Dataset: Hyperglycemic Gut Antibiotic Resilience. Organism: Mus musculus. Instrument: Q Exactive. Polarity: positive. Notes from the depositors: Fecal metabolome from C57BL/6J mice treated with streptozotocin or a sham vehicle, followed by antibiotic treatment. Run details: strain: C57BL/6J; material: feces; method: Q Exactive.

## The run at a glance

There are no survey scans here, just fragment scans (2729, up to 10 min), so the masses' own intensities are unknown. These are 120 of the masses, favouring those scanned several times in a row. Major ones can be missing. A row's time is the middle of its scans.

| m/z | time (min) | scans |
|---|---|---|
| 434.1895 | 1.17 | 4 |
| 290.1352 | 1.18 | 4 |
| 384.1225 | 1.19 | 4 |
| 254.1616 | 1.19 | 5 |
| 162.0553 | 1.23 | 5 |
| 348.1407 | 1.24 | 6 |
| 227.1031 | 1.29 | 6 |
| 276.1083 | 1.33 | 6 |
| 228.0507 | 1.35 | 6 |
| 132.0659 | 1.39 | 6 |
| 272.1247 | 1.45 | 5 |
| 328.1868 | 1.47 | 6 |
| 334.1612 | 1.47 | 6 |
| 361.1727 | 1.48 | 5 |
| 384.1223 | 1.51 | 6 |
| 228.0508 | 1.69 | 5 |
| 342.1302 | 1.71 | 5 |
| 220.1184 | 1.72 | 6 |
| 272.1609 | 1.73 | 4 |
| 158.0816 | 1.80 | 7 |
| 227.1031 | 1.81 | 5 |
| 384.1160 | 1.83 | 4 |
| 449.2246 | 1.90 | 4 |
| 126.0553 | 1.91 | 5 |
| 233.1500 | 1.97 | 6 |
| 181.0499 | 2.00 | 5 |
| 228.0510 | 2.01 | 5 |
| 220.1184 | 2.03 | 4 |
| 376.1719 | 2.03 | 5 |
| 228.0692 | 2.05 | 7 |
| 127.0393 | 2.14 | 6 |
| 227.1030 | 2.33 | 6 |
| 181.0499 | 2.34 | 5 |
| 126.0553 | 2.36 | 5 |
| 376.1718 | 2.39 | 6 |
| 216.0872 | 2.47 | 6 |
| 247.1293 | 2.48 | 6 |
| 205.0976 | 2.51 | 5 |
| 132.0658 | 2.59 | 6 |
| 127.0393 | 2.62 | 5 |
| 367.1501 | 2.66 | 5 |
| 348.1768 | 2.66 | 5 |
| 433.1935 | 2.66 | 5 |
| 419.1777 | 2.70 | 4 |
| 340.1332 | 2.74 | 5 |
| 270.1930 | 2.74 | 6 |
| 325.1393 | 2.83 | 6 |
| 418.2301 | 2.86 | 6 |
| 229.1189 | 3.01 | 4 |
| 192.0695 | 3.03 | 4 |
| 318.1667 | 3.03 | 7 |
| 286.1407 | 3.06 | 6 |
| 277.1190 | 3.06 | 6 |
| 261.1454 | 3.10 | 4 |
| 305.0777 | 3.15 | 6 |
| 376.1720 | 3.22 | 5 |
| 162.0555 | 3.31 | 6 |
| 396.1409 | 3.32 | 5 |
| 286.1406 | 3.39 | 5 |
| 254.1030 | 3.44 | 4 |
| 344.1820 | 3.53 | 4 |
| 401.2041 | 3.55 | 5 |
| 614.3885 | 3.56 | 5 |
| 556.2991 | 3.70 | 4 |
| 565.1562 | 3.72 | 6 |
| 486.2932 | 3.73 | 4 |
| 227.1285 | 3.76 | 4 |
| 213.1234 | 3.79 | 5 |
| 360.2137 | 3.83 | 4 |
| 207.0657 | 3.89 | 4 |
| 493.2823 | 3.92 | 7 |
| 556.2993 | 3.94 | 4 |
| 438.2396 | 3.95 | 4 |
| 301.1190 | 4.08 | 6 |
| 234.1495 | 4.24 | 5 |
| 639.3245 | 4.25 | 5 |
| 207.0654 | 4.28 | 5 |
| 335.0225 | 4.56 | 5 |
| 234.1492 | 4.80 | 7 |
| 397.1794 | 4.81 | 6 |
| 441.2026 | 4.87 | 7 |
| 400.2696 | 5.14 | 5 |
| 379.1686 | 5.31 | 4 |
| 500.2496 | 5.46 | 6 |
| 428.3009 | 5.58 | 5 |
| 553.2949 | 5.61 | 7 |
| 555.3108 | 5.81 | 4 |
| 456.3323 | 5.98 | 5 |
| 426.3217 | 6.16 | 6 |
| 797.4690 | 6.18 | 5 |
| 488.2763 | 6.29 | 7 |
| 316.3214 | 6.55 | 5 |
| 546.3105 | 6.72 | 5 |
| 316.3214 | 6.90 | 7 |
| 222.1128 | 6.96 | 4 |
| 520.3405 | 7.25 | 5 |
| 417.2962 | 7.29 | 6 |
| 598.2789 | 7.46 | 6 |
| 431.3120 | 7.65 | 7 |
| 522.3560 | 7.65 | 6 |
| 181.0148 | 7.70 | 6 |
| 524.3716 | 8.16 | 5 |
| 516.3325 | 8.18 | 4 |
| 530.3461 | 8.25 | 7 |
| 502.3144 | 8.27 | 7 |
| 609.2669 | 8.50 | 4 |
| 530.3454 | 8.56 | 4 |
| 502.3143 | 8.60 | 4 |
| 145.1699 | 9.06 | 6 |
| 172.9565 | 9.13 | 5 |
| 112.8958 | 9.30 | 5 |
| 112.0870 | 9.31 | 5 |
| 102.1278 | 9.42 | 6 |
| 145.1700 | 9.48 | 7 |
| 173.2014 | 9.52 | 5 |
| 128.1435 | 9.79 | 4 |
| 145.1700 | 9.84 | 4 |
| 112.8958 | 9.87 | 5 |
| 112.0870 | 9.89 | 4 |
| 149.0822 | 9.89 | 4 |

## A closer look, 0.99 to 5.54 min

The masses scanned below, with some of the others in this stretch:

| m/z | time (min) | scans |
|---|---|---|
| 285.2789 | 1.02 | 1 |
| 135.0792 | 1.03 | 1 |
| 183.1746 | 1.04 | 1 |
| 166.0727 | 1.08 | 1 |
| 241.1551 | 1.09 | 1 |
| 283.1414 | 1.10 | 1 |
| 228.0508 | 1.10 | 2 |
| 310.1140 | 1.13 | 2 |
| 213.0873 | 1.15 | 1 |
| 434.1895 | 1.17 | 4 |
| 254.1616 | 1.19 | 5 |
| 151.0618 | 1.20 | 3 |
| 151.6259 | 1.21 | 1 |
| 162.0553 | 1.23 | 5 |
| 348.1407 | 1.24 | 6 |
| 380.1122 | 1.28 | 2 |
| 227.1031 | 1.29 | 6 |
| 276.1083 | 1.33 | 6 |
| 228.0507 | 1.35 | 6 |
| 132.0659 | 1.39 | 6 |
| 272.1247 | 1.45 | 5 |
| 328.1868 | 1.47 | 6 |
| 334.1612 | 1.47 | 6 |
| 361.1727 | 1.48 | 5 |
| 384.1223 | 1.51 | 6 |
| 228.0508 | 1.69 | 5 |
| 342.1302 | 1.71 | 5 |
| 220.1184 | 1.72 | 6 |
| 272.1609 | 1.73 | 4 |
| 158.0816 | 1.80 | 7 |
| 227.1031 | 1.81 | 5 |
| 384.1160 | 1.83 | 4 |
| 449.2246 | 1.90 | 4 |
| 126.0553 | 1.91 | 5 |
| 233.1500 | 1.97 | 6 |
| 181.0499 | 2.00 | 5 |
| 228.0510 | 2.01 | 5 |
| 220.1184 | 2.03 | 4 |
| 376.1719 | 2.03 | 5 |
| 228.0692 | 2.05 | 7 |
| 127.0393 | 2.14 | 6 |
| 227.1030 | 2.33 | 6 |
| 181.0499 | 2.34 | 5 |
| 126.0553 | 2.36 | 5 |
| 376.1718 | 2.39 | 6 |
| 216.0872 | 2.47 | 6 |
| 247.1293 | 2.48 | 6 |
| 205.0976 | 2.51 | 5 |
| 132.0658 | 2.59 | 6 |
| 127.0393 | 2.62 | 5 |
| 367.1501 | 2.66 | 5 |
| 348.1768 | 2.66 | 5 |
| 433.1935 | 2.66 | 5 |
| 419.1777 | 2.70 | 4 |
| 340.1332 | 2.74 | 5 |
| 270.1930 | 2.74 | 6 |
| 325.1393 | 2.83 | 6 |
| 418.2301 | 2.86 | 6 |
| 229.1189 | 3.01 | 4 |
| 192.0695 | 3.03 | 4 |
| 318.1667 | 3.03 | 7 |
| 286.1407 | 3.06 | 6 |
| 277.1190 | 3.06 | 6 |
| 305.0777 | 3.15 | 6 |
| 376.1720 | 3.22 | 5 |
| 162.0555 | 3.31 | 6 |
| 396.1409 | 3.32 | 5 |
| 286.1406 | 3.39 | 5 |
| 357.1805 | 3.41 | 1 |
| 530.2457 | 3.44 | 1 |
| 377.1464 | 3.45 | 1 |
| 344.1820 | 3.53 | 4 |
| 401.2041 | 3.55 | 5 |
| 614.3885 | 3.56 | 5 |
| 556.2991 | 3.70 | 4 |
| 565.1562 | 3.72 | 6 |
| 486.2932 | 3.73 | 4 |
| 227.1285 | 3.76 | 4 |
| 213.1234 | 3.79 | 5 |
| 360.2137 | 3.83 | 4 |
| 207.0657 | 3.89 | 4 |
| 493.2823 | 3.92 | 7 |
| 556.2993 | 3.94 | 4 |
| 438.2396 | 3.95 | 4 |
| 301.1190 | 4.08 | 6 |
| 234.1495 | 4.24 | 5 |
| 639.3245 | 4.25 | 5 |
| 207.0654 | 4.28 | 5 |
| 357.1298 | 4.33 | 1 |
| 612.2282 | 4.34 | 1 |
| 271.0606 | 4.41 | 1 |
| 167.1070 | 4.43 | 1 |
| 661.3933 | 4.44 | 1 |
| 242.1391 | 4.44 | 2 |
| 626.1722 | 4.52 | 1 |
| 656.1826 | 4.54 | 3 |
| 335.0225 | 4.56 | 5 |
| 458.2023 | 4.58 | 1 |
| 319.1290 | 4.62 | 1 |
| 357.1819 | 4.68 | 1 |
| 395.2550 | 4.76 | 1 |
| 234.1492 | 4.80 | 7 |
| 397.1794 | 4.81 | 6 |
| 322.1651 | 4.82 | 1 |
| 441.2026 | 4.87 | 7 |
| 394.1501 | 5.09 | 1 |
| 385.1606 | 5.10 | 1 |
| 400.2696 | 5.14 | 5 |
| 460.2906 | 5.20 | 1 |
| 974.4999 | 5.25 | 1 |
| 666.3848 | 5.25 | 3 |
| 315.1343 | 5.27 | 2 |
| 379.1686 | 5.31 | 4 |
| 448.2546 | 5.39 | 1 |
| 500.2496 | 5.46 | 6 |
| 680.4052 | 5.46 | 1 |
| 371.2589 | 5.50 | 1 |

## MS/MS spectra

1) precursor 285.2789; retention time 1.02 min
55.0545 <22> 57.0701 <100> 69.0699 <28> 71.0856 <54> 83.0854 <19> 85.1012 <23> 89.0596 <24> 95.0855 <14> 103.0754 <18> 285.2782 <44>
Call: [M+H]+ of C18H36O2; a weak lead is stearic acid, CCCCCCCCCCCCCCCCCC(=O)O or something close to it. Class: Fatty Acyls.
Peak assignments:
  285.2782 = C18H37O2+ (precursor)
  103.0754 = C5H11O2+
  95.0855 = C7H11+
  85.1012 = C6H13+
  83.0854 = C6H11+
  71.0856 = C5H11+
  69.0699 = C5H9+
  57.0701 = C4H9+
  55.0545 = C4H7+

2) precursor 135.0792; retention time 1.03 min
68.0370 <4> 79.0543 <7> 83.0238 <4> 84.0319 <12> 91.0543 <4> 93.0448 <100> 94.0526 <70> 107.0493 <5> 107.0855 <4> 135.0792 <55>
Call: Fragments with one fitting formula: 93.0448 C5H5N2+, 79.0543 C6H7+.

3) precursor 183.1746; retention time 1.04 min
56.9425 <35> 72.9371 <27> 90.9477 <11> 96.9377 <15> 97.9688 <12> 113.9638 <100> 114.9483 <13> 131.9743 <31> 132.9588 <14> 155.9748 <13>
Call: Tentative composition C12H23O+. This scan alone may not settle the call. Much of the strong signal is not assigned to this ion.

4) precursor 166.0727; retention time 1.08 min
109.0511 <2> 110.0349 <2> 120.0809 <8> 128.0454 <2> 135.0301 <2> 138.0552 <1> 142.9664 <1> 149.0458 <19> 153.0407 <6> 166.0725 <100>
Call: [M+H]+ of C6H7N5O; a weak lead is 1-Methylguanine, Cn1c(N)nc2nc[nH]c2c1=O or something close to it. Class: Imidazopyrimidines.
Ranked candidates for C6H7N5O [M+H]+:
  1-Methylguanine, Cn1c(N)nc2nc[nH]c2c1=O 0.38
  Cn1c(=O)[nH]c2[nH]cnc2c1=N 0.05
  none of these 0.57
Peak assignments:
  166.0725 = C6H8N5O+ (precursor)
  149.0458 = C6H5N4O+
  135.0301 = C5H3N4O+
  110.0349 = C4H4N3O+
  109.0511 = C4H5N4+

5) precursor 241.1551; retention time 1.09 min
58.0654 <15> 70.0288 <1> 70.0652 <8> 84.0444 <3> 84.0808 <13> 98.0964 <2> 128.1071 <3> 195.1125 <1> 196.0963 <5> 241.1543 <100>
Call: Tentative composition C12H21N2O3+.
Ranked candidates:
  N,N-dimethyl-prolyl-proline, C[N+]1(C)CCCC1C(=O)N1CCCC1C(=O)O as [M]+ 0.21
  CN1CCCC(C(=O)N2CCCC2C(=O)O)C1 as [M+H]+ 0.06
  none of these 0.73
Peak assignments:
  241.1543 = C12H21N2O3+ (precursor)
  196.0963 = C10H14NO3+
  195.1125 = C10H15N2O2+
  128.1071 = C7H14NO+
  98.0964 = C6H12N+
  84.0808 = C5H10N+
  84.0444 = C4H6NO+
  70.0652 = C4H8N+
  70.0288 = C3H4NO+
  58.0654 = C3H8N+

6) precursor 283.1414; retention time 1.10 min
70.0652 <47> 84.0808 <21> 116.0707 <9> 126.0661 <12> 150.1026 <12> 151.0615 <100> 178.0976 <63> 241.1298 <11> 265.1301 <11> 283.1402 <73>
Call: Likely formula C12H18N4O4 ([M+H]+, ion C12H19N4O4+). This scan alone may not settle the call.
Ranked candidates for C12H18N4O4 [M+H]+:
  CC(=O)NC(CCCNc1nc(C)cc(=O)[nH]1)C(=O)O (in silico) 0.13
  none of these 0.87
Peak assignments:
  283.1402 = C12H19N4O4+ (precursor)
  265.1301 = C12H17N4O3+
  241.1298 = C10H17N4O3+
  178.0976 = C9H12N3O+
  151.0615 = C6H7N4O+
  150.1026 = C8H12N3+
  126.0661 = C5H8N3O+
  116.0707 = C5H10NO2+
  84.0808 = C5H10N+
  70.0652 = C4H8N+

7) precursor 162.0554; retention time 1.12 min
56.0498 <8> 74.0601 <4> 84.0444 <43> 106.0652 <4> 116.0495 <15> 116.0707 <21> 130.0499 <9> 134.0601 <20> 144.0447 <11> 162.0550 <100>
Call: Likely formula C9H7NO2 ([M+H]+, ion C9H8NO2+).

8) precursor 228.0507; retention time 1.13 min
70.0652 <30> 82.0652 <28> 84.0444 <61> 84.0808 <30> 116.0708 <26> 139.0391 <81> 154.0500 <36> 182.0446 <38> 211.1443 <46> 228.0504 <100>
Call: Likely formula C9H9NO6 ([M+H]+, ion C9H10NO6+).
Peak assignments:
  228.0504 = C9H10NO6+ (precursor)
  182.0446 = C8H8NO4+
  154.0500 = C7H8NO3+
  139.0391 = C7H7O3+
  84.0444 = C4H6NO+
  82.0652 = C5H8N+

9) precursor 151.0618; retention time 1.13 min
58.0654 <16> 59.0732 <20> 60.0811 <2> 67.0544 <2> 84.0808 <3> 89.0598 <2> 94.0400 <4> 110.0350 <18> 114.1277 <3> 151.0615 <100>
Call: Composition C6H7N4O+; not identified further.

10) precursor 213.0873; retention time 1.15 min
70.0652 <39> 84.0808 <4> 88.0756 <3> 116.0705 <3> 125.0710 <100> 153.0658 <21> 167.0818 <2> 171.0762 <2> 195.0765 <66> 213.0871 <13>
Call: [M+H]+ of C9H12N2O4; a weak lead is O=C(O)CC1NC(=O)C2CCCN2C1=O or something close to it.
Peak assignments:
  213.0871 = C9H13N2O4+ (precursor)
  195.0765 = C9H11N2O3+
  153.0658 = C7H9N2O2+
  125.0710 = C6H9N2O+
  84.0808 = C5H10N+
  70.0652 = C4H8N+

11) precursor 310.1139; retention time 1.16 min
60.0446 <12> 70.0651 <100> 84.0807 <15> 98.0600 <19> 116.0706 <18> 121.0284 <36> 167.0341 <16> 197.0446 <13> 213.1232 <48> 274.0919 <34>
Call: Likely N-acetylneuraminate, CC(=O)NC1C(O)CC(O)(C(=O)O)OC1C(O)C(O)CO or a close isomer (C11H19NO9, [M+H]+). Class: Organooxygen compounds.
Ranked candidates for C11H19NO9 [M+H]+:
  N-acetylneuraminate, CC(=O)NC1C(O)CC(O)(C(=O)O)OC1C(O)C(O)CO 0.47
  Aceneuramic acid, CC(=O)NC(C(O)CC(=O)C(=O)O)C(O)C(O)C(O)CO 0.09
  CC(=O)NC(C(O)C(O)CO)C1OC(O)(C(=O)O)CC1O 0.05
  none of these 0.39
Peak assignments:
  274.0919 = C11H16NO7+
  197.0446 = C9H9O5+
  167.0341 = C8H7O4+
  121.0284 = C7H5O2+
  116.0706 = C5H10NO2+
  98.0600 = C5H8NO+
  84.0807 = C5H10N+
  70.0651 = C4H8N+
  60.0446 = C2H6NO+

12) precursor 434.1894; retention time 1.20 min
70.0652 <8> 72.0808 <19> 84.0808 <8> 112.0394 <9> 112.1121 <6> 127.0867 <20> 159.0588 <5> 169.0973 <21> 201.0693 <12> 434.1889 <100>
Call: Likely formula C17H31N5O4S2 ([M+H]+, ion C17H32N5O4S2+). Class: Carboxylic acids and derivatives.
Peak assignments:
  434.1889 = C17H32N5O4S2+ (precursor)
  169.0973 = C8H13N2O2+
  159.0588 = C6H11N2OS+
  127.0867 = C6H11N2O+
  112.1121 = C7H14N+
  112.0394 = C5H6NO2+
  84.0808 = C5H10N+
  72.0808 = C4H10N+
  70.0652 = C4H8N+

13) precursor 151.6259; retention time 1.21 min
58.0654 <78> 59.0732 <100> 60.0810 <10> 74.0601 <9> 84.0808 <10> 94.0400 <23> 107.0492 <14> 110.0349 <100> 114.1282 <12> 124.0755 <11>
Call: No confident match or formula.

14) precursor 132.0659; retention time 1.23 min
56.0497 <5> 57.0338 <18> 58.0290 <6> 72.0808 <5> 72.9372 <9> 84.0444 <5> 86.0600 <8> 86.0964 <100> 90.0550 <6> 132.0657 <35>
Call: Composition C5H10NO3+; not identified further. Much of the strong signal is not assigned to this ion.

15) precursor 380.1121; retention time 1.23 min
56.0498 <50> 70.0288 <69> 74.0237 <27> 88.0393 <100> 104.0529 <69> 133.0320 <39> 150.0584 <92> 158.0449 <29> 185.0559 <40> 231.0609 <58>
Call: [M+H]+ of C13H21N3O8S; a weak lead is Met-Asp-Asp, CSCCC(N)C(=O)NC(CC(=O)O)C(=O)NC(CC(=O)O)C(=O)O or something close to it.
Peak assignments:
  231.0609 = C8H11N2O6+
  185.0559 = C7H9N2O4+
  158.0449 = C6H8NO4+
  150.0584 = C5H12NO2S+
  133.0320 = C5H9O2S+
  104.0529 = C4H10NS+
  88.0393 = C3H6NO2+
  74.0237 = C2H4NO2+
  70.0288 = C3H4NO+
  56.0498 = C3H6N+

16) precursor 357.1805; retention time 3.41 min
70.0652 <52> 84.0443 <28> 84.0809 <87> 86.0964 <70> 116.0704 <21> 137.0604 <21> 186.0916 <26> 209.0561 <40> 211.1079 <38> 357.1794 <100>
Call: Tentative composition C20H25N2O4+. This scan alone may not settle the call.
Peak assignments:
  357.1794 = C20H25N2O4+ (precursor)
  211.1079 = C10H15N2O3+
  209.0561 = C9H9N2O4+
  186.0916 = C12H12NO+
  137.0604 = C8H9O2+
  116.0704 = C5H10NO2+
  86.0964 = C5H12N+
  84.0809 = C5H10N+
  84.0443 = C4H6NO+
  70.0652 = C4H8N+

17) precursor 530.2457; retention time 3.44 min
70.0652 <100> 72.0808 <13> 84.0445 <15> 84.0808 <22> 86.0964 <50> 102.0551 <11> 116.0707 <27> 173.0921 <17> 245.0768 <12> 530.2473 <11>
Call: Likely formula C22H35N5O10 ([M+H]+, ion C22H36N5O10+).
Peak assignments:
  530.2473 = C22H36N5O10+ (precursor)
  245.0768 = C9H13N2O6+
  173.0921 = C7H13N2O3+
  116.0707 = C5H10NO2+
  102.0551 = C4H8NO2+
  86.0964 = C5H12N+
  84.0808 = C5H10N+
  84.0445 = C4H6NO+
  72.0808 = C4H10N+
  70.0652 = C4H8N+

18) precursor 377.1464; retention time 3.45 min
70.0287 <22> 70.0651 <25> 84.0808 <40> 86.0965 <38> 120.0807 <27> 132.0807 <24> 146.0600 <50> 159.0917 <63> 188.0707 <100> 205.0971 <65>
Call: Likely NC(CC(=O)O)C(=O)NCC(=O)NC(Cc1c[nH]c2ccccc12)C(=O)O or a close isomer (C17H20N4O6, [M+H]+).
Peak assignments:
  205.0971 = C11H13N2O2+
  188.0707 = C11H10NO2+
  159.0917 = C10H11N2+
  146.0600 = C9H8NO+
  132.0807 = C9H10N+
  120.0807 = C8H10N+
  86.0965 = C5H12N+
  84.0808 = C5H10N+
  70.0651 = C4H8N+
  70.0287 = C3H4NO+

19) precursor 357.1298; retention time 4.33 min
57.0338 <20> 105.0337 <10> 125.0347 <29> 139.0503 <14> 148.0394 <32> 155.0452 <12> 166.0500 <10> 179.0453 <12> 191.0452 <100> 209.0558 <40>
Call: Likely formula C15H20N2O8 ([M+H]+, ion C15H21N2O8+).
Peak assignments:
  209.0558 = C9H9N2O4+
  191.0452 = C9H7N2O3+
  179.0453 = C8H7N2O3+
  166.0500 = C8H8NO3+
  155.0452 = C6H7N2O3+
  148.0394 = C8H6NO2+
  139.0503 = C6H7N2O2+
  125.0347 = C5H5N2O2+
  105.0337 = C7H5O+
  57.0338 = C3H5O+

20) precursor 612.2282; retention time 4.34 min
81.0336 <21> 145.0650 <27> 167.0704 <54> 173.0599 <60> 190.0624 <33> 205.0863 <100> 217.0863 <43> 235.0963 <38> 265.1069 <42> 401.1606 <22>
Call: Likely formula C28H34O14 ([M+NH4]+, ion C28H38NO14+). Class: Lignan glycosides.
Ranked candidates for C28H34O14 [M+NH4]+:
  COc1cc(C2OCC3C(c4cc(OC)c(OC5OC(C(=O)O)C(O)C(O)C5O)c(OC)c4)OCC23)cc(OC)c1O (in silico) 0.10
  none of these 0.90
Peak assignments:
  401.1606 = C22H25O7+
  265.1069 = C14H17O5+
  235.0963 = C13H15O4+
  217.0863 = C13H13O3+
  205.0863 = C12H13O3+
  190.0624 = C11H10O3+•
  173.0599 = C11H9O2+
  167.0704 = C9H11O3+
  145.0650 = C10H9O+
  81.0336 = C5H5O+

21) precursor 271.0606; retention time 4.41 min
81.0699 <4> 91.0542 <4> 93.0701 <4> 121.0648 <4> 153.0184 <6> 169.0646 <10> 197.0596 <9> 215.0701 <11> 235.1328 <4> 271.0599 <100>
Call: Precursor ion composition C15H11O5+; no structure assigned.
Peak assignments:
  271.0599 = C15H11O5+ (precursor)
  215.0701 = C13H11O3+
  197.0596 = C13H9O2+
  169.0646 = C12H9O+
  153.0184 = C7H5O4+
  91.0542 = C7H7+

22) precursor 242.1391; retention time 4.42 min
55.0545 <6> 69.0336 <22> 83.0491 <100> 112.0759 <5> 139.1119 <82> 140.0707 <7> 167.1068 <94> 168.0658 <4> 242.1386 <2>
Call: Composition C12H20NO4+; not identified further. Class: Carboxylic acids and derivatives.
Peak assignments:
  242.1386 = C12H20NO4+ (precursor)
  168.0658 = C8H10NO3+
  167.1068 = C10H15O2+
  140.0707 = C7H10NO2+
  139.1119 = C9H15O+
  112.0759 = C6H10NO+
  83.0491 = C5H7O+
  69.0336 = C4H5O+
  55.0545 = C4H7+

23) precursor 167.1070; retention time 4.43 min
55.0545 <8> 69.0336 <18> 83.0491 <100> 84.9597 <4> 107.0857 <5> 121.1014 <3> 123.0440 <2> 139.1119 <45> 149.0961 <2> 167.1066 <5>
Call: Composition C10H15O2+; not identified further.
Peak assignments:
  167.1066 = C10H15O2+ (precursor)
  139.1119 = C9H15O+
  107.0857 = C8H11+
  83.0491 = C5H7O+
  69.0336 = C4H5O+
  55.0545 = C4H7+

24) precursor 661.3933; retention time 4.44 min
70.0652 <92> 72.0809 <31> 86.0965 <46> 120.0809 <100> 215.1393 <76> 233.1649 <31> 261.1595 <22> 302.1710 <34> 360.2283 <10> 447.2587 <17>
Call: Likely formula C33H52N6O8 ([M+H]+, ion C33H53N6O8+). Class: Polypeptides.
Ranked candidates for C33H52N6O8 [M+H]+:
  CC(C)CC(NC(=O)C(N)Cc1ccccc1)C(=O)NC(C(=O)NC(CO)C(=O)N1CCCC1C(=O)NC(C(=O)O)C(C)C)C(C)C (in silico) 0.14
  none of these 0.86
Peak assignments:
  447.2587 = C23H35N4O5+
  360.2283 = C20H30N3O3+
  302.1710 = C13H24N3O5+
  261.1595 = C15H21N2O2+
  233.1649 = C14H21N2O+
  215.1393 = C10H19N2O3+
  120.0809 = C8H10N+
  86.0965 = C5H12N+
  72.0809 = C4H10N+
  70.0652 = C4H8N+

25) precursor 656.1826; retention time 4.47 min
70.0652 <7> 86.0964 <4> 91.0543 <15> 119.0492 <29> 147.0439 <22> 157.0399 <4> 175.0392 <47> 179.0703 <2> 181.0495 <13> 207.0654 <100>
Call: Composition C28H34NO17+; not identified further. Class: Organooxygen compounds.
Peak assignments:
  207.0654 = C11H11O4+
  181.0495 = C9H9O4+
  175.0392 = C10H7O3+
  147.0439 = C9H7O2+
  119.0492 = C8H7O+
  91.0543 = C7H7+

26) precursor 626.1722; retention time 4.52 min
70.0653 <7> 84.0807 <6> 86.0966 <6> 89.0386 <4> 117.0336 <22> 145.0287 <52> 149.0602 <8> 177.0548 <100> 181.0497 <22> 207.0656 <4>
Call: Composition C27H32NO16+; not identified further.
Peak assignments:
  181.0497 = C9H9O4+
  177.0548 = C10H9O3+
  149.0602 = C9H9O2+
  145.0287 = C9H5O2+
  117.0336 = C8H5O+
  89.0386 = C7H5+

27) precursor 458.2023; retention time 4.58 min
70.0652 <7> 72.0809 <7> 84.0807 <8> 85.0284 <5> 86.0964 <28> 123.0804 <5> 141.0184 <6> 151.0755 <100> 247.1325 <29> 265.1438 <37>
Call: Composition C21H32NO10+; not identified further. Class: Organooxygen compounds.
Peak assignments:
  265.1438 = C15H21O4+
  247.1325 = C15H19O3+
  151.0755 = C9H11O2+
  141.0184 = C6H5O4+
  123.0804 = C8H11O+
  85.0284 = C4H5O2+

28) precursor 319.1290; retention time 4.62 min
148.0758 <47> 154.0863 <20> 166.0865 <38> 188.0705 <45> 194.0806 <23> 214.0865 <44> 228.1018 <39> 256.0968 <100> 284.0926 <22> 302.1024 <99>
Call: Composition C16H19N2O5+; not identified further.
Peak assignments:
  302.1024 = C16H16NO5+
  284.0926 = C16H14NO4+
  256.0968 = C15H14NO3+
  228.1018 = C14H14NO2+
  214.0865 = C13H12NO2+
  194.0806 = C10H12NO3+
  188.0705 = C11H10NO2+
  166.0865 = C9H12NO2+
  154.0863 = C8H12NO2+
  148.0758 = C9H10NO+

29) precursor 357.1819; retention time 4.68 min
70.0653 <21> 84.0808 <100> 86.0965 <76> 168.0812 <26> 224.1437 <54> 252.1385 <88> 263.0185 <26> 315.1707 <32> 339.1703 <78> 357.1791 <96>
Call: Formula only (level 4): C20H24N2O4, [M+H]+.
Peak assignments:
  357.1791 = C20H25N2O4+ (precursor)
  339.1703 = C20H23N2O3+
  315.1707 = C18H23N2O3+
  252.1385 = C17H18NO+
  224.1437 = C16H18N+
  168.0812 = C12H10N+
  86.0965 = C5H12N+
  84.0808 = C5H10N+
  70.0653 = C4H8N+

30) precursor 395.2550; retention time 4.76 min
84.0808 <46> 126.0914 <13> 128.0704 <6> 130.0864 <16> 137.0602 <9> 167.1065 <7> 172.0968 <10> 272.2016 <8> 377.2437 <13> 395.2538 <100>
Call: Composition C21H35N2O5+; not identified further.
Peak assignments:
  395.2538 = C21H35N2O5+ (precursor)
  377.2437 = C21H33N2O4+
  272.2016 = C18H26NO+
  172.0968 = C8H14NO3+
  167.1065 = C10H15O2+
  137.0602 = C8H9O2+
  130.0864 = C6H12NO2+
  128.0704 = C6H10NO2+
  126.0914 = C7H12NO+
  84.0808 = C5H10N+

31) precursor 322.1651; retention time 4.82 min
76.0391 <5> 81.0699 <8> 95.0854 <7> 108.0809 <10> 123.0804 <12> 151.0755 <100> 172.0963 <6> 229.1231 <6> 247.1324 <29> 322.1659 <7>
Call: Composition C17H24NO5+; not identified further. Class: Carboxylic acids and derivatives.
Peak assignments:
  322.1659 = C17H24NO5+ (precursor)
  247.1324 = C15H19O3+
  229.1231 = C15H17O2+
  172.0963 = C8H14NO3+
  151.0755 = C9H11O2+
  123.0804 = C8H11O+
  108.0809 = C7H10N+
  95.0854 = C7H11+
  81.0699 = C6H9+
  76.0391 = C2H6NO2+

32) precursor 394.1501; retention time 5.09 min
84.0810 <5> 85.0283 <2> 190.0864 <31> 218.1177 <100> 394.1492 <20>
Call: Composition C19H24NO8+; not identified further.
Peak assignments:
  394.1492 = C19H24NO8+ (precursor)
  218.1177 = C13H16NO2+
  190.0864 = C11H12NO2+
  84.0810 = C5H10N+

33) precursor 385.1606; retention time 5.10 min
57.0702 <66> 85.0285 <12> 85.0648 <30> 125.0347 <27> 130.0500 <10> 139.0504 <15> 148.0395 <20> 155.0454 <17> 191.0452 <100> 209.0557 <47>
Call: Likely formula C17H24N2O8 ([M+H]+, ion C17H25N2O8+).
Peak assignments:
  209.0557 = C9H9N2O4+
  191.0452 = C9H7N2O3+
  155.0454 = C6H7N2O3+
  148.0395 = C8H6NO2+
  139.0504 = C6H7N2O2+
  130.0500 = C5H8NO3+
  125.0347 = C5H5N2O2+
  85.0648 = C5H9O+
  85.0285 = C4H5O2+
  57.0702 = C4H9+

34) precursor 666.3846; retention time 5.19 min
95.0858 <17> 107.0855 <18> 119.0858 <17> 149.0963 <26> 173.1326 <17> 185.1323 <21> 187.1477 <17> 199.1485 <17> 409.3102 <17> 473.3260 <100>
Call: Likely formula C35H52O11 ([M+NH4]+, ion C35H56NO11+).
Peak assignments:
  473.3260 = C29H45O5+
  409.3102 = C28H41O2+
  199.1485 = C15H19+
  187.1477 = C14H19+
  185.1323 = C14H17+
  173.1326 = C13H17+
  149.0963 = C10H13O+
  119.0858 = C9H11+
  107.0855 = C8H11+
  95.0858 = C7H11+

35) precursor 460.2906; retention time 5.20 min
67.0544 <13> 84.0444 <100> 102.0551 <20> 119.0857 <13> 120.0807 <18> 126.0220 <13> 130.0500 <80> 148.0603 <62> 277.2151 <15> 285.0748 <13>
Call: Likely formula C23H41NO8 ([M+H]+, ion C23H42NO8+). Class: Carboxylic acids and derivatives.
Peak assignments:
  148.0603 = C5H10NO4+
  130.0500 = C5H8NO3+
  120.0807 = C8H10N+
  119.0857 = C9H11+
  102.0551 = C4H8NO2+
  84.0444 = C4H6NO+
  67.0544 = C5H7+

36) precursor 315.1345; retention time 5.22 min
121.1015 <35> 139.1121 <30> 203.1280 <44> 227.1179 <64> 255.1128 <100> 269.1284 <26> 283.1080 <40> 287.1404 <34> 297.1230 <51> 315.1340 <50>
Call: Likely formula C17H18N2O4 ([M+H]+, ion C17H19N2O4+).
Peak assignments:
  315.1340 = C17H19N2O4+ (precursor)
  297.1230 = C17H17N2O3+
  287.1404 = C16H19N2O3+
  283.1080 = C16H15N2O3+
  269.1284 = C16H17N2O2+
  255.1128 = C15H15N2O2+
  227.1179 = C14H15N2O+
  139.1121 = C9H15O+
  121.1015 = C9H13+

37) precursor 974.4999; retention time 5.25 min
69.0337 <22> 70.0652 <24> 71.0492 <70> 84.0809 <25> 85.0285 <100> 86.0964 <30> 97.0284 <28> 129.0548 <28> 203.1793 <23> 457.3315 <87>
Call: Composition C47H76NO20+; not identified further. Class: Prenol lipids.
Peak assignments:
  457.3315 = C29H45O4+
  203.1793 = C15H23+
  129.0548 = C6H9O3+
  97.0284 = C5H5O2+
  85.0285 = C4H5O2+
  71.0492 = C4H7O+
  69.0337 = C4H5O+

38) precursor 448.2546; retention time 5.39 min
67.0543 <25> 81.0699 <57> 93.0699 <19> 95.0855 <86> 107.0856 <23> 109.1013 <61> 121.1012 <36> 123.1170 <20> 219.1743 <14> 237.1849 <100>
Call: Likely formula C21H34O9 ([M+NH4]+, ion C21H38NO9+).
Peak assignments:
  237.1849 = C15H25O2+
  219.1743 = C15H23O+
  123.1170 = C9H15+
  121.1012 = C9H13+
  109.1013 = C8H13+
  107.0856 = C8H11+
  95.0855 = C7H11+
  93.0699 = C7H9+
  81.0699 = C6H9+
  67.0543 = C5H7+

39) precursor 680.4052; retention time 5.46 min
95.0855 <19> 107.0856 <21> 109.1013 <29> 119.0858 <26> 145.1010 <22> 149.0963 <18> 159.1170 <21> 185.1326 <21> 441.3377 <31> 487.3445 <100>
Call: Composition C36H58NO11+; not identified further.
Peak assignments:
  487.3445 = C33H45NO2+•
  441.3377 = C29H45O3+
  185.1326 = C14H17+
  159.1170 = C12H15+
  149.0963 = C10H13O+
  145.1010 = C11H13+
  119.0858 = C9H11+
  109.1013 = C8H13+
  107.0856 = C8H11+
  95.0855 = C7H11+

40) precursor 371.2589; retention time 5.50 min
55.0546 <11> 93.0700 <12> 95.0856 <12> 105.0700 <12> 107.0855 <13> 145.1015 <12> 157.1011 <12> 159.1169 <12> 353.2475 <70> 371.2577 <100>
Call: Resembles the [M+H-2H2O]+ spectrum of Muricholic acid (CC(CCC(=O)O)C1CCC2C3C(O)C(O)C4CC(O)CCC4(C)C3CCC12C, m/z 373.2737); the precursor differs by -H2. Ion formula C24H35O3+. Treat the relationship as a lead only.
Peak assignments:
  371.2577 = C24H35O3+ (precursor)
  353.2475 = C24H33O2+
  159.1169 = C12H15+
  157.1011 = C12H13+
  145.1015 = C11H13+
  107.0855 = C8H11+
  105.0700 = C8H9+
  95.0856 = C7H11+
  93.0700 = C7H9+
  55.0546 = C4H7+

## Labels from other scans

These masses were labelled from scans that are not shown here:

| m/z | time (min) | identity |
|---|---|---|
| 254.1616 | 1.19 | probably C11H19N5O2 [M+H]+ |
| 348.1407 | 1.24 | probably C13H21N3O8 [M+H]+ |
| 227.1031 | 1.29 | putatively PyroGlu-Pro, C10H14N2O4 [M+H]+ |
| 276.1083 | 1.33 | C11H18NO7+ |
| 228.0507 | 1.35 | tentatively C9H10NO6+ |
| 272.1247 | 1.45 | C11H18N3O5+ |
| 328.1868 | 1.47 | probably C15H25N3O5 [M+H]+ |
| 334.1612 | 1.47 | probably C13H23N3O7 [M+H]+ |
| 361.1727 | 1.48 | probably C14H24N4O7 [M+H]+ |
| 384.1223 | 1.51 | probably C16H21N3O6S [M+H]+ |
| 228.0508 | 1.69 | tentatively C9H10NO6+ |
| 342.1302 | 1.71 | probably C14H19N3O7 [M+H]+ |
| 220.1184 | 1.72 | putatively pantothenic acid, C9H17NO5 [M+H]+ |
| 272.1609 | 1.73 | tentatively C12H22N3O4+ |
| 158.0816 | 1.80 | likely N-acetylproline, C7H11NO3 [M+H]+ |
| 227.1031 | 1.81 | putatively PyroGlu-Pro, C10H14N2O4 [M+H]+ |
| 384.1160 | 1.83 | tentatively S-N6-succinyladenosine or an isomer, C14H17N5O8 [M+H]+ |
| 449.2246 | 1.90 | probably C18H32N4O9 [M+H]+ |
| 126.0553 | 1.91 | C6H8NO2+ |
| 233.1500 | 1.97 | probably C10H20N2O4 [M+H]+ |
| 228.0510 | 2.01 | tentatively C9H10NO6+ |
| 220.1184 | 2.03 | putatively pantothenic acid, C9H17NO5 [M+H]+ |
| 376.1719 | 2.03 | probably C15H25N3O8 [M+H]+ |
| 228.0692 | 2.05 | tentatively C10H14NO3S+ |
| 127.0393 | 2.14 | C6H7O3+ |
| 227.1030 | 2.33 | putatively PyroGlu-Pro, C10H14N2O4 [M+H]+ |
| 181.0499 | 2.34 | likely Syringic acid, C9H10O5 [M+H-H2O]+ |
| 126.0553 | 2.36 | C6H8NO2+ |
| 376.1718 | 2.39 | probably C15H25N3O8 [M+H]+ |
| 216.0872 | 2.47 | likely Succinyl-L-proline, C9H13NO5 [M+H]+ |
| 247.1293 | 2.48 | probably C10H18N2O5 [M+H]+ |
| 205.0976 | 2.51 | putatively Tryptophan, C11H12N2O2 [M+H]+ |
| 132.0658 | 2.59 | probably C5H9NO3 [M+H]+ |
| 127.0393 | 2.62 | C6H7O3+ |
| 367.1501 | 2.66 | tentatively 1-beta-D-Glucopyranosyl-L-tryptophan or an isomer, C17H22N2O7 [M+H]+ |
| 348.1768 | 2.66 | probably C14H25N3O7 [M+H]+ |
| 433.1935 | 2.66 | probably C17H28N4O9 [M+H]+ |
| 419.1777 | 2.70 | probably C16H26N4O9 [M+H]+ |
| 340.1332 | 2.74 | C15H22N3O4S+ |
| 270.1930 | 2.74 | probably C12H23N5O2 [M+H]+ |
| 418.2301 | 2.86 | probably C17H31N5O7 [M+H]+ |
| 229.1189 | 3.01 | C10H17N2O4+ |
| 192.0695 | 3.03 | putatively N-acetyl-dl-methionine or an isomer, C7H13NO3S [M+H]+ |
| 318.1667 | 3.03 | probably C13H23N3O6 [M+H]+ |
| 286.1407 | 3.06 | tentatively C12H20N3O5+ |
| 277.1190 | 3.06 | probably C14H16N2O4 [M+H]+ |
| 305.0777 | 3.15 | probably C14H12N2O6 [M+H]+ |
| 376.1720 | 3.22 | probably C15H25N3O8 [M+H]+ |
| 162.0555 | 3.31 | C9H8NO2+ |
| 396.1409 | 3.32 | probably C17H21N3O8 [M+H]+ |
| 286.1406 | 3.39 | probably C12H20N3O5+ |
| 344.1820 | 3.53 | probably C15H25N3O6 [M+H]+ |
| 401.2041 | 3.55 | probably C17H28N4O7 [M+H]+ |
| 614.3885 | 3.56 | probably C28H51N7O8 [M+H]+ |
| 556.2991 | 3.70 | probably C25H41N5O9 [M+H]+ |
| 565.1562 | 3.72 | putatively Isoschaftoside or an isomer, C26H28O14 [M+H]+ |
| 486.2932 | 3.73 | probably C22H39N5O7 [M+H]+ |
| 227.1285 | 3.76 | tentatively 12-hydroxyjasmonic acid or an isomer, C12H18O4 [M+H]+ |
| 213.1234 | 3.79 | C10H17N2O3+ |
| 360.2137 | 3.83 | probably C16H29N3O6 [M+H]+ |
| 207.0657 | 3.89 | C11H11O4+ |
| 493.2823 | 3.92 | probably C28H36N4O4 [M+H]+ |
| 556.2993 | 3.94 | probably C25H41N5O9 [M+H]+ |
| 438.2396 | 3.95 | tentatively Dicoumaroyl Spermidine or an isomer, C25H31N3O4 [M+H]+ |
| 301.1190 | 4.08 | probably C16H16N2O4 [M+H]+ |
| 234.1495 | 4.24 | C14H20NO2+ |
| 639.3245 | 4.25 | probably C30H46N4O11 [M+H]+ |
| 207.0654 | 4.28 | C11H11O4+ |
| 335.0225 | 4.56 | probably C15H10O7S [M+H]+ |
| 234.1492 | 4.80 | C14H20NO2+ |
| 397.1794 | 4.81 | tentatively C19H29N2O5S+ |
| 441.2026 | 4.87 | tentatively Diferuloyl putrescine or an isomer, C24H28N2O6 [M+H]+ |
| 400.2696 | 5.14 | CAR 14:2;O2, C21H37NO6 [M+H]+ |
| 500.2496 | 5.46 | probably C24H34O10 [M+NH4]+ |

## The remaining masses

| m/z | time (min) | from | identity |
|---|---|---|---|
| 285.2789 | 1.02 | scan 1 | tentatively stearic acid or an isomer, C18H36O2 [M+H]+ |
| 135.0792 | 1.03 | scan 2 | unassigned |
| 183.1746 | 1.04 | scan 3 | tentatively C12H23O+ (the spectrum may be mixed) |
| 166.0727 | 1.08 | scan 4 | tentatively 1-Methylguanine or an isomer, C6H7N5O [M+H]+ |
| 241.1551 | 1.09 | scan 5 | tentatively C12H21N2O3+ |
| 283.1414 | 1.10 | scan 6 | probably C12H18N4O4 [M+H]+ |
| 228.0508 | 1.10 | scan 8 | probably C9H9NO6 [M+H]+ |
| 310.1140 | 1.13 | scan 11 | likely N-acetylneuraminate or an isomer, C11H19NO9 [M+H]+ |
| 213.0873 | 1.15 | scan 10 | tentatively O=C(O)CC1NC(=O)C2CCCN2C1=O or an isomer, C9H12N2O4 [M+H]+ |
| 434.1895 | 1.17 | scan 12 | probably C17H31N5O4S2 [M+H]+ |
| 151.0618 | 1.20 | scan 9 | probably C6H7N4O+ |
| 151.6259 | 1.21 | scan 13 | unassigned |
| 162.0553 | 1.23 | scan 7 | probably C9H7NO2 [M+H]+ |
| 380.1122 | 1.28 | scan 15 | tentatively Met-Asp-Asp or an isomer, C13H21N3O8S [M+H]+ |
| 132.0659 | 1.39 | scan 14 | probably C5H10NO3+ (the spectrum may be mixed) |
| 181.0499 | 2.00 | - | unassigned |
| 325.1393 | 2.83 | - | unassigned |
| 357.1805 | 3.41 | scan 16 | tentatively C20H25N2O4+ |
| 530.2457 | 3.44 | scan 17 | probably C22H35N5O10 [M+H]+ |
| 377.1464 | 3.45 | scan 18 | likely NC(CC(=O)O)C(=O)NCC(=O)NC(Cc1c[nH]c2ccccc12)C(=O)O or an isomer, C17H20N4O6 [M+H]+ |
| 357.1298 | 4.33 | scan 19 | probably C15H20N2O8 [M+H]+ |
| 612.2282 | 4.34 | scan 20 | probably C28H34O14 [M+NH4]+ |
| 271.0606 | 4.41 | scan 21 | C15H11O5+ |
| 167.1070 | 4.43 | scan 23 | C10H15O2+ |
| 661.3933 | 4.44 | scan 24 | probably C33H52N6O8 [M+H]+ |
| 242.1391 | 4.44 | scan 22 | C12H20NO4+ |
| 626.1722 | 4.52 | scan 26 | C27H32NO16+ |
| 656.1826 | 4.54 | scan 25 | C28H34NO17+ |
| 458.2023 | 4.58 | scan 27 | C21H32NO10+ |
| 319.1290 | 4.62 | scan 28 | C16H19N2O5+ |
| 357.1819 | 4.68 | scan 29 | probably C20H24N2O4 [M+H]+ |
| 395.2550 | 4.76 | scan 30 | C21H35N2O5+ |
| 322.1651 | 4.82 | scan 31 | C17H24NO5+ |
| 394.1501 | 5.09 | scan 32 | C19H24NO8+ |
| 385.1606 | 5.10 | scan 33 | probably C17H24N2O8 [M+H]+ |
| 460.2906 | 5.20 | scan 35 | probably C23H41NO8 [M+H]+ |
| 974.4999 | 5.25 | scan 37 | C47H76NO20+ |
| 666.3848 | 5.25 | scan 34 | probably C35H52O11 [M+NH4]+ |
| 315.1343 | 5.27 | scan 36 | probably C17H18N2O4 [M+H]+ |
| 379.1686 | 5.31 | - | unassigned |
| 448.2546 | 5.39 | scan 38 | probably C21H34O9 [M+NH4]+ |
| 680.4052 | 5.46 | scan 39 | C36H58NO11+ |
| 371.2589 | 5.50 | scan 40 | C24H35O3+ |